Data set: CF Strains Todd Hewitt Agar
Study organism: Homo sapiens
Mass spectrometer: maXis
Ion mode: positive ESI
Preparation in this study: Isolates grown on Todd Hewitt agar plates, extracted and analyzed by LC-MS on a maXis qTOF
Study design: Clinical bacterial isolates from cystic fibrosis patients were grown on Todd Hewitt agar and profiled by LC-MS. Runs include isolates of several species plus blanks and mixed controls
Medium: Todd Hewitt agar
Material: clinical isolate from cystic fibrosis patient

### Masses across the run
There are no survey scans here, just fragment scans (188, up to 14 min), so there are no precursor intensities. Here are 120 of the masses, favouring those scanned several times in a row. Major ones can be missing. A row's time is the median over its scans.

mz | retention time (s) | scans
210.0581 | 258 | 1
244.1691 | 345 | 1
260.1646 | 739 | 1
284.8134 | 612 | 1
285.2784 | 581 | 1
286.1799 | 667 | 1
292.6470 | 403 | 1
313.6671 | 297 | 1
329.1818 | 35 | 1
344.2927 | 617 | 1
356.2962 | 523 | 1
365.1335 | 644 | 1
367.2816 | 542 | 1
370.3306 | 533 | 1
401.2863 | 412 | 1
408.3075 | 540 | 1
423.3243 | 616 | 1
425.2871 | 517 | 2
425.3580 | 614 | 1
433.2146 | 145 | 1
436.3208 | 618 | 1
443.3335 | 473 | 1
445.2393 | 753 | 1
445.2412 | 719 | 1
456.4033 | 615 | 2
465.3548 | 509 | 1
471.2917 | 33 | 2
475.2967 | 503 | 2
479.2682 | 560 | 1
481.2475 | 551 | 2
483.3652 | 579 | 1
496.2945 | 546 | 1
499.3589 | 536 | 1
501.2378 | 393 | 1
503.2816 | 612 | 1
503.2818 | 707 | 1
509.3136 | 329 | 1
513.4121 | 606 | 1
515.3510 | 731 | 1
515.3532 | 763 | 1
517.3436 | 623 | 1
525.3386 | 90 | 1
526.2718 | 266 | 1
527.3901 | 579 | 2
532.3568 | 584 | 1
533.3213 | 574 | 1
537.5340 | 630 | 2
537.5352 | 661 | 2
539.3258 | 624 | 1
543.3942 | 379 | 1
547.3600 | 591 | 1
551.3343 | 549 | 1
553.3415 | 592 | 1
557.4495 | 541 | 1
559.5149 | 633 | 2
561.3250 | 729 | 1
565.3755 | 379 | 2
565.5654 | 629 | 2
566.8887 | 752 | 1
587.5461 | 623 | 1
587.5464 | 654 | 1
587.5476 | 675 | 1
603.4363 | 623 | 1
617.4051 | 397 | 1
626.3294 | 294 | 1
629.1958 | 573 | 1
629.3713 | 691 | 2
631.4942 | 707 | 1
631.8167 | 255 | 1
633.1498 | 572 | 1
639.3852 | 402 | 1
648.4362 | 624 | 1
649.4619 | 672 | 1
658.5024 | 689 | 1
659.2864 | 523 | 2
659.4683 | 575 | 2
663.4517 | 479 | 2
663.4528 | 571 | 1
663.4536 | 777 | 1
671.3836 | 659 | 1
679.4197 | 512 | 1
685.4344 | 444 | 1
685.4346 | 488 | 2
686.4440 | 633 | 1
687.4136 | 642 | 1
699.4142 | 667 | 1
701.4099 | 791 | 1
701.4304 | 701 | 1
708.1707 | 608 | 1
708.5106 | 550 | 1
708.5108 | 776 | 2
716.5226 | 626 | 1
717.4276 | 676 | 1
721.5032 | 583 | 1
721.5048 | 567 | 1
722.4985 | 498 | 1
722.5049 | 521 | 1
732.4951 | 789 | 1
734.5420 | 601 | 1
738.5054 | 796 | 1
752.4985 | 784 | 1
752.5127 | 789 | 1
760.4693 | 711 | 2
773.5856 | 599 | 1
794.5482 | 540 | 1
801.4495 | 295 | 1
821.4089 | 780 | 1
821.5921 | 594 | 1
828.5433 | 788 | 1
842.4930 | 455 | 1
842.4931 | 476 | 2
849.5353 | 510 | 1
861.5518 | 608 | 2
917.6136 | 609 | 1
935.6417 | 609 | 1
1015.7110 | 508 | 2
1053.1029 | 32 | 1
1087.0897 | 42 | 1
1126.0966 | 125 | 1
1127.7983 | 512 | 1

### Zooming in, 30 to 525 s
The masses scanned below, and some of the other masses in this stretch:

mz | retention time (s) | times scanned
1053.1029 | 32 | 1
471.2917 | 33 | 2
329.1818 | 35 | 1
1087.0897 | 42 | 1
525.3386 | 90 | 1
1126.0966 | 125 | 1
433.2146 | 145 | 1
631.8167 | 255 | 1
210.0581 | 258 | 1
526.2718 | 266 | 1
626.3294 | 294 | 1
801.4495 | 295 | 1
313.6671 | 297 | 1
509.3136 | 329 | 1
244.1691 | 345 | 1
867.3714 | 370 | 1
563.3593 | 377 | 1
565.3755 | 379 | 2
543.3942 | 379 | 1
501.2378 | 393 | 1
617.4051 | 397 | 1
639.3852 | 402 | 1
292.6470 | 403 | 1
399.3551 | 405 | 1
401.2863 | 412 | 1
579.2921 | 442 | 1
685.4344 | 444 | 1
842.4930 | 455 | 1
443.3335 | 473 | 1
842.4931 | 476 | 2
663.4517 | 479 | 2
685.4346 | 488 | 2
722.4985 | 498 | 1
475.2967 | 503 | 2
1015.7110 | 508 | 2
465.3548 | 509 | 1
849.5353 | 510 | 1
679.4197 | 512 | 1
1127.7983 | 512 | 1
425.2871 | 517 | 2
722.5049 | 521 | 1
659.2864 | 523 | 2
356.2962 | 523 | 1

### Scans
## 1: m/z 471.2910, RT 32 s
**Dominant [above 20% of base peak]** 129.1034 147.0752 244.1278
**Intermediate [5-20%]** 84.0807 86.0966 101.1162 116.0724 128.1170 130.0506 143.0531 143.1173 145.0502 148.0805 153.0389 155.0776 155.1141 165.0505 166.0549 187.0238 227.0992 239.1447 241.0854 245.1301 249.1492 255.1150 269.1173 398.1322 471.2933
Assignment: Ion C21H39N6O6+, likely [M+H]+ of C21H38N6O6; structure open. A better scan would help confirm this. Confidence 0.86.
Possible structures for C21H38N6O6 [M+H]+ (probability): CC(C)C(NC(=O)C(N)CCCCN)C(=O)N1CCCC1C(=O)NC(CCC(N)=O)C(=O)O (in silico) 14%; not listed 86%
Peak assignments: m/z 84.0807 C5H10N+; m/z 86.0966 C5H12N+; m/z 128.1170 C6H14N3+; m/z 130.0506 C5H8NO3+; m/z 143.1173 C7H15N2O+; m/z 147.0752 C5H11N2O3+; m/z 227.0992 C5H15N4O6+; m/z 239.1447 C6H19N6O4+; m/z 241.0854 C15H13O3+; m/z 244.1278 C10H18N3O4+; m/z 249.1492 C15H21O3+; m/z 269.1173 C6H17N6O6+; m/z 471.2933 C21H39N6O6+ (precursor)

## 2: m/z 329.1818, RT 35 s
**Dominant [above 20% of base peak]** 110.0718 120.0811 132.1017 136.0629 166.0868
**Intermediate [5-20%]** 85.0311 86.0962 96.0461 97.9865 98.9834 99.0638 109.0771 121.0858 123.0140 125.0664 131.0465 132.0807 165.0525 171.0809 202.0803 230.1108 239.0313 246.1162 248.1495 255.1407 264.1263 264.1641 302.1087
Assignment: Best ion formula, uncertain: C14H25N4O5+. The call may need more than this one scan. Confidence 0.53.
Possible structures for C14H24N4O5 [M+H]+ (probability): Val-Pro-Asn, CC(C)C(N)C(=O)N1CCCC1C(=O)NC(CC(N)=O)C(=O)O 17%; not listed 83%
Peak assignments: m/z 86.0962 C5H12N+; m/z 97.9865 C3NO3+; m/z 110.0718 C5H8N3+; m/z 120.0811 C8H10N+; m/z 132.0807 C9H10N+ (loss of C5H15N3O5); m/z 132.1017 C6H14NO2+ (loss of C8H11N3O3); m/z 166.0868 C9H12NO2+ (loss of C5H13N3O3); m/z 171.0809 C12H11O+; m/z 202.0803 C7H12N3O4+ (loss of C7H13NO); m/z 248.1495 C11H22NO5+ (loss of C3H3N3)

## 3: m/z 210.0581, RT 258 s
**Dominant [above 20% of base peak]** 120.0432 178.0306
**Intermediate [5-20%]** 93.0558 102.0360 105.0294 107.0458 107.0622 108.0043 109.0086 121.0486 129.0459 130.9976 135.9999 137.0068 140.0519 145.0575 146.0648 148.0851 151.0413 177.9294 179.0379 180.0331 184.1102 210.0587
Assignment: Ion C10H12NO2S+, likely [M+H]+ of C10H11NO2S; structure open. Confidence 0.88.
Possible structures for C10H11NO2S [M+H]+ (probability): Aerugine, OCC1CSC(c2ccccc2O)=N1 29%; not listed 71%
Peak assignments: m/z 102.0360 C4H8NS+ (loss of C6H4O2); m/z 120.0432 C7H6NO+ (loss of C3H6OS); m/z 140.0519 C7H10NS+ (loss of C3H2O2); m/z 178.0306 C9H8NOS+ (loss of CH4O); m/z 210.0587 C10H12NO2S+ (precursor)

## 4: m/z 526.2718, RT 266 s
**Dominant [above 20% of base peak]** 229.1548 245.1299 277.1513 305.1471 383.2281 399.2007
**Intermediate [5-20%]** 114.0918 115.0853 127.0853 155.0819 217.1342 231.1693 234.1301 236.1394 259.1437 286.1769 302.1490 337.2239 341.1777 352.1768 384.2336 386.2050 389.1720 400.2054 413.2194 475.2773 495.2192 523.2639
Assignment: By mass alone: 115.0853 C5H11N2O+, 114.0918 C6H12NO+. No formula scored well. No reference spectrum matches.

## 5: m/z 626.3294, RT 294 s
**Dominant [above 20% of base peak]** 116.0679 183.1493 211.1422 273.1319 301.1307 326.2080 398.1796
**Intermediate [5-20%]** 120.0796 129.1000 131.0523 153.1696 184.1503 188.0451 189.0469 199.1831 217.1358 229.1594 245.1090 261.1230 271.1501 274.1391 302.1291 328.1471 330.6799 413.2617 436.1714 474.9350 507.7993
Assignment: Ion C31H44N7O7+, likely [M+H]+ of C31H43N7O7; structure open. A better scan would help confirm this. Confidence 0.79.
Peak assignments: m/z 120.0796 C8H10N+; m/z 183.1493 C10H19N2O+; m/z 188.0451 C9H6N3O2+; m/z 229.1594 C16H21O+; m/z 245.1090 C5H17N4O7+; m/z 261.1230 C14H17N2O3+; m/z 302.1291 C19H16N3O+; m/z 328.1471 C14H22N3O6+

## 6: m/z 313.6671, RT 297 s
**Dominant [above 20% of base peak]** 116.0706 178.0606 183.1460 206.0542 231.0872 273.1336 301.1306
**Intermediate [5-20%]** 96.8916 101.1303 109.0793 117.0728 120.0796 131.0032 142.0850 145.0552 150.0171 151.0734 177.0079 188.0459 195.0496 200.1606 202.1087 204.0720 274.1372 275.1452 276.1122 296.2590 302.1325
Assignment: No formula scored well. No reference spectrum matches.

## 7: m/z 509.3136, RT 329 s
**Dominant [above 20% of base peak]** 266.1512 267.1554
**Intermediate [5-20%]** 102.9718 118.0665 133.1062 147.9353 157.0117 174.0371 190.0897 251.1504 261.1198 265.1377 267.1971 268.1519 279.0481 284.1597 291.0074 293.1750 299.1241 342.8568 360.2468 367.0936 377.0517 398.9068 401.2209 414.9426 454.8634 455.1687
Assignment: Best ion formula, uncertain: C32H42N2NaO2+. A better scan would help confirm this. Confidence 0.90.
Peak assignments: m/z 251.1504 C15H20N2Na+; m/z 284.1597 C16H23NNaO2+

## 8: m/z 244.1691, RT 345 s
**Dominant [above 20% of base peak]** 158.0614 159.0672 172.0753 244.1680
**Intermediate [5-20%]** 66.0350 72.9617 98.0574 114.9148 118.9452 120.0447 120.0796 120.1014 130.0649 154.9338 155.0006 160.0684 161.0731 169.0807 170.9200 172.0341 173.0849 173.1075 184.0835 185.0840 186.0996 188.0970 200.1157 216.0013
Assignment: Ion C16H22NO+, likely [M+H]+ of C16H21NO; structure open. Confidence 0.89. Class: Quinolines and derivatives.
Peak assignments: m/z 66.0350 C4H4N+ (loss of C12H18O); m/z 120.0447 C7H6NO+ (loss of C9H16); m/z 120.0796 C8H10N+ (loss of C8H12O); m/z 130.0649 C9H8N+ (loss of C7H14O); m/z 172.0753 C11H10NO+ (loss of C5H12); m/z 244.1680 C16H22NO+ (precursor)

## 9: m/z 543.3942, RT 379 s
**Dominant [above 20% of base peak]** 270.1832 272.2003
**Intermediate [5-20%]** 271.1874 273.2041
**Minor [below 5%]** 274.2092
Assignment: Best ion formula, uncertain: C36H51N2O2+. A better scan would help confirm this. Confidence 0.76.
Peak assignments: m/z 270.1832 C18H24NO+; m/z 272.2003 C18H26NO+

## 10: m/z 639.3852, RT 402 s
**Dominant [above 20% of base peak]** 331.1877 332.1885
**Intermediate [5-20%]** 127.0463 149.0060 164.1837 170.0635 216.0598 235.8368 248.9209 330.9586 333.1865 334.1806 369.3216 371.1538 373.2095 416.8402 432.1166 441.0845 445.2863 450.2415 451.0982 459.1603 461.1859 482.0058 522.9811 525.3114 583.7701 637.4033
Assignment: Best ion formula, uncertain: C36H56NaO8+. Some main peaks are unassigned, so the spectrum may be mixed.

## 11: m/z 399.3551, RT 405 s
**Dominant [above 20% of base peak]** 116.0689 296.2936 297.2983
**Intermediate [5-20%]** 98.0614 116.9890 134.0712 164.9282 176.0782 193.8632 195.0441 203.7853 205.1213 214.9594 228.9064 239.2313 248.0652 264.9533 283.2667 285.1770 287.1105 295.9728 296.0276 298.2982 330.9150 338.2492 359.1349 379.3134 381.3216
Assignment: Ion C23H47N2O3+, likely [M+H]+ of C23H46N2O3; structure open. A better scan would help confirm this. Confidence 0.85.
Possible structures for C23H46N2O3 [M+H]+ (probability): pendecamaine, CCCCCCCCCCCCCCCC(=O)NCCC[N+](C)(C)CC(=O)[O-] 40%; not listed 60%
Peak assignments: m/z 116.0689 C5H10NO2+; m/z 205.1213 C13H17O2+; m/z 296.2936 C19H38NO+ (loss of C4H9NO2)

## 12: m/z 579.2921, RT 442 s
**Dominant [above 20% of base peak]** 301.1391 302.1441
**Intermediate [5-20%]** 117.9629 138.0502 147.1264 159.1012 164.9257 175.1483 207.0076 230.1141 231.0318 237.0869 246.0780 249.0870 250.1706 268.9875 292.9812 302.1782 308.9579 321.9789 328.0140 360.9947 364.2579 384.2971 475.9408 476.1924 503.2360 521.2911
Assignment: Best ion formula, uncertain: C32H44NaO8+. A better scan would help confirm this.

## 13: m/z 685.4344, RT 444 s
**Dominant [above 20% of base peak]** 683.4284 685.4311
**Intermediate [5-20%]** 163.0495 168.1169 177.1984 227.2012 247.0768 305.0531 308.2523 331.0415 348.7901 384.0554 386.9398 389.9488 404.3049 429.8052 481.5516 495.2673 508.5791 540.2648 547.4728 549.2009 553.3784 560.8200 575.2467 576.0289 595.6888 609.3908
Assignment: Ion formula C42H63NaO4P+; adduct and structure open. This ion alone may not settle the call. Some main peaks are unassigned, so the spectrum may be mixed.

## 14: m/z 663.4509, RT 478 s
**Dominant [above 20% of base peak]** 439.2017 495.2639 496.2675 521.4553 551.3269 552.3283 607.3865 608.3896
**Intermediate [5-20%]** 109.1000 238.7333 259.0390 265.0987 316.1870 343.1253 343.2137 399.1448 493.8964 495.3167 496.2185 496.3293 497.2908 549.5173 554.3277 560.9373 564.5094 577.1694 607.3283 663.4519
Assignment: Ion C42H64O4P+, likely [M+H]+ of C42H63O4P; structure open. Some main peaks are unassigned, so the spectrum may be mixed.

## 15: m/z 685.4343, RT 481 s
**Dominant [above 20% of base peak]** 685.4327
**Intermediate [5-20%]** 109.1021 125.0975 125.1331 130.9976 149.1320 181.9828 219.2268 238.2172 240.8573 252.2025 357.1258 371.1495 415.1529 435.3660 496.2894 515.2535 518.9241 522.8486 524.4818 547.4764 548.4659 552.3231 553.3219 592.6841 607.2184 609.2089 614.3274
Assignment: Ion formula C42H63NaO4P+; adduct and structure open. This ion alone may not settle the call.

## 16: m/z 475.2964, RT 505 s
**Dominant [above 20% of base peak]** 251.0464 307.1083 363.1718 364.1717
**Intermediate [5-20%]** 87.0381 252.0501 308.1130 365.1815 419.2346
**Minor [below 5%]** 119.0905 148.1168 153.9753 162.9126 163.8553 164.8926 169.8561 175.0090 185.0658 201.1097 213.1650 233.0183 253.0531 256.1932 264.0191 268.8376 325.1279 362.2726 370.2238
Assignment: Ion C28H44O4P+, likely [M+H]+ of C28H43O4P; structure open. Confidence 0.87. Class: Organic phosphoric acids and derivatives.
Peak assignments: m/z 307.1083 C16H20O4P+ (loss of C12H24); m/z 363.1718 C20H28O4P+ (loss of C8H16); m/z 419.2346 C24H36O4P+ (loss of C4H8)

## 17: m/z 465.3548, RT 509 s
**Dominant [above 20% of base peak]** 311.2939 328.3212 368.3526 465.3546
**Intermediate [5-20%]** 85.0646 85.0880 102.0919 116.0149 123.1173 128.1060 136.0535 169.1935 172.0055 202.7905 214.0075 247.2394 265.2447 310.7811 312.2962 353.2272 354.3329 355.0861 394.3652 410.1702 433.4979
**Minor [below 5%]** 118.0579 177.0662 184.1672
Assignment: By mass alone: 169.1935 C12H25+, 123.1173 C9H15+, 102.0919 C5H12NO+. No formula scored well. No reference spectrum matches.

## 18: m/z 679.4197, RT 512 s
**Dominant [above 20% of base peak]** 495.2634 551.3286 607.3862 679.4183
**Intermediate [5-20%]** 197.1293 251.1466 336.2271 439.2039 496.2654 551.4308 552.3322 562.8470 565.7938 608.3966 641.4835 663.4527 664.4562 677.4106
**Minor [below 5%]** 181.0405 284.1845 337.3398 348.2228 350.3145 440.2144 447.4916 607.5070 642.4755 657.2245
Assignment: Best ion formula, uncertain: C39H60NaO8+. This ion alone may not settle the call.

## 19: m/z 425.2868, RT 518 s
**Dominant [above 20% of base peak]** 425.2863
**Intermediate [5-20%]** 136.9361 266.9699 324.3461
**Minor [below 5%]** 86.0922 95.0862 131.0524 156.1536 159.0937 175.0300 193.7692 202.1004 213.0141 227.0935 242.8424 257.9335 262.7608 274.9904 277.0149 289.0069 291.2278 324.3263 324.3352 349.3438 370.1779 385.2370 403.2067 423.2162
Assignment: Best ion formula, uncertain: C22H42NaO6+. A better scan would help confirm this.

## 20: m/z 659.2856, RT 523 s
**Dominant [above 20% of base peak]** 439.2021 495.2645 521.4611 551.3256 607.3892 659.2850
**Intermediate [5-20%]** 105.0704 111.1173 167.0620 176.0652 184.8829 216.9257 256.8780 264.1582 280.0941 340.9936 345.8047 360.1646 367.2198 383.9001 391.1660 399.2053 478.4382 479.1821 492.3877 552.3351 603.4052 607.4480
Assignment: By mass alone: 111.1173 C8H15+, 105.0704 C8H9+. No formula scored well. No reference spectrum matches.

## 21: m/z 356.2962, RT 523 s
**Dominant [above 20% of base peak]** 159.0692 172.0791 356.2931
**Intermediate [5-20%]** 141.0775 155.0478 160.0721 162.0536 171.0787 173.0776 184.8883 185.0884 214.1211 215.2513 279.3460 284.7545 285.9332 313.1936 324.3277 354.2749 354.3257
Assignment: Best ion formula, uncertain: C24H38NO+. A better scan would help confirm this.

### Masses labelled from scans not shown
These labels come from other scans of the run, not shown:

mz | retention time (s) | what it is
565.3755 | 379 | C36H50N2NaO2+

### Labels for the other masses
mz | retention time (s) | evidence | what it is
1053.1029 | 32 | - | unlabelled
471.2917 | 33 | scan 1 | probably C21H38N6O6 [M+H]+
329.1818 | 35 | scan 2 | tentatively C14H25N4O5+
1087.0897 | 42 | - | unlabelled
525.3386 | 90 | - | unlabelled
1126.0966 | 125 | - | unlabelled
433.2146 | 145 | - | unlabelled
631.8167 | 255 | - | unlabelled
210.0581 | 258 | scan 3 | probably C10H11NO2S [M+H]+
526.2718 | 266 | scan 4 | unlabelled
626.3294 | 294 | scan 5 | probably C31H43N7O7 [M+H]+
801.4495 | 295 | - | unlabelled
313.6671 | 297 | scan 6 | unlabelled
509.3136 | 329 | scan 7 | tentatively C32H42N2NaO2+
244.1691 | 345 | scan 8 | probably C16H21NO [M+H]+
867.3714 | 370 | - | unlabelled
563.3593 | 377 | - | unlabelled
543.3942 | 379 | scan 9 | tentatively C36H51N2O2+
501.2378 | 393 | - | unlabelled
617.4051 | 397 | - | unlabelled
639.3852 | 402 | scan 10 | tentatively C36H56NaO8+ (the spectrum may be mixed)
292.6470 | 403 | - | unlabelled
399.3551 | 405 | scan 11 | probably C23H46N2O3 [M+H]+
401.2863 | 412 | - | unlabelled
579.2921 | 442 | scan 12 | tentatively C32H44NaO8+
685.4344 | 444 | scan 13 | probably C42H63NaO4P+ (the spectrum may be mixed)
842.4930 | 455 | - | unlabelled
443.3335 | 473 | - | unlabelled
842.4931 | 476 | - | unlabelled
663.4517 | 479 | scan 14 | probably C42H63O4P [M+H]+ (the spectrum may be mixed)
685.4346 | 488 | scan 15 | probably C42H63NaO4P+
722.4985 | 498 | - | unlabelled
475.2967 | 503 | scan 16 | probably C28H43O4P [M+H]+
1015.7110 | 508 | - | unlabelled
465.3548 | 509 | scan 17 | unlabelled
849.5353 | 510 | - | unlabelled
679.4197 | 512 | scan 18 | tentatively C39H60NaO8+
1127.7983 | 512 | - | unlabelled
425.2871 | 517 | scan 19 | tentatively C22H42NaO6+
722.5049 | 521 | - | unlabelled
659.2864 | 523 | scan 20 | unlabelled
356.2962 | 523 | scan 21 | tentatively C24H38NO+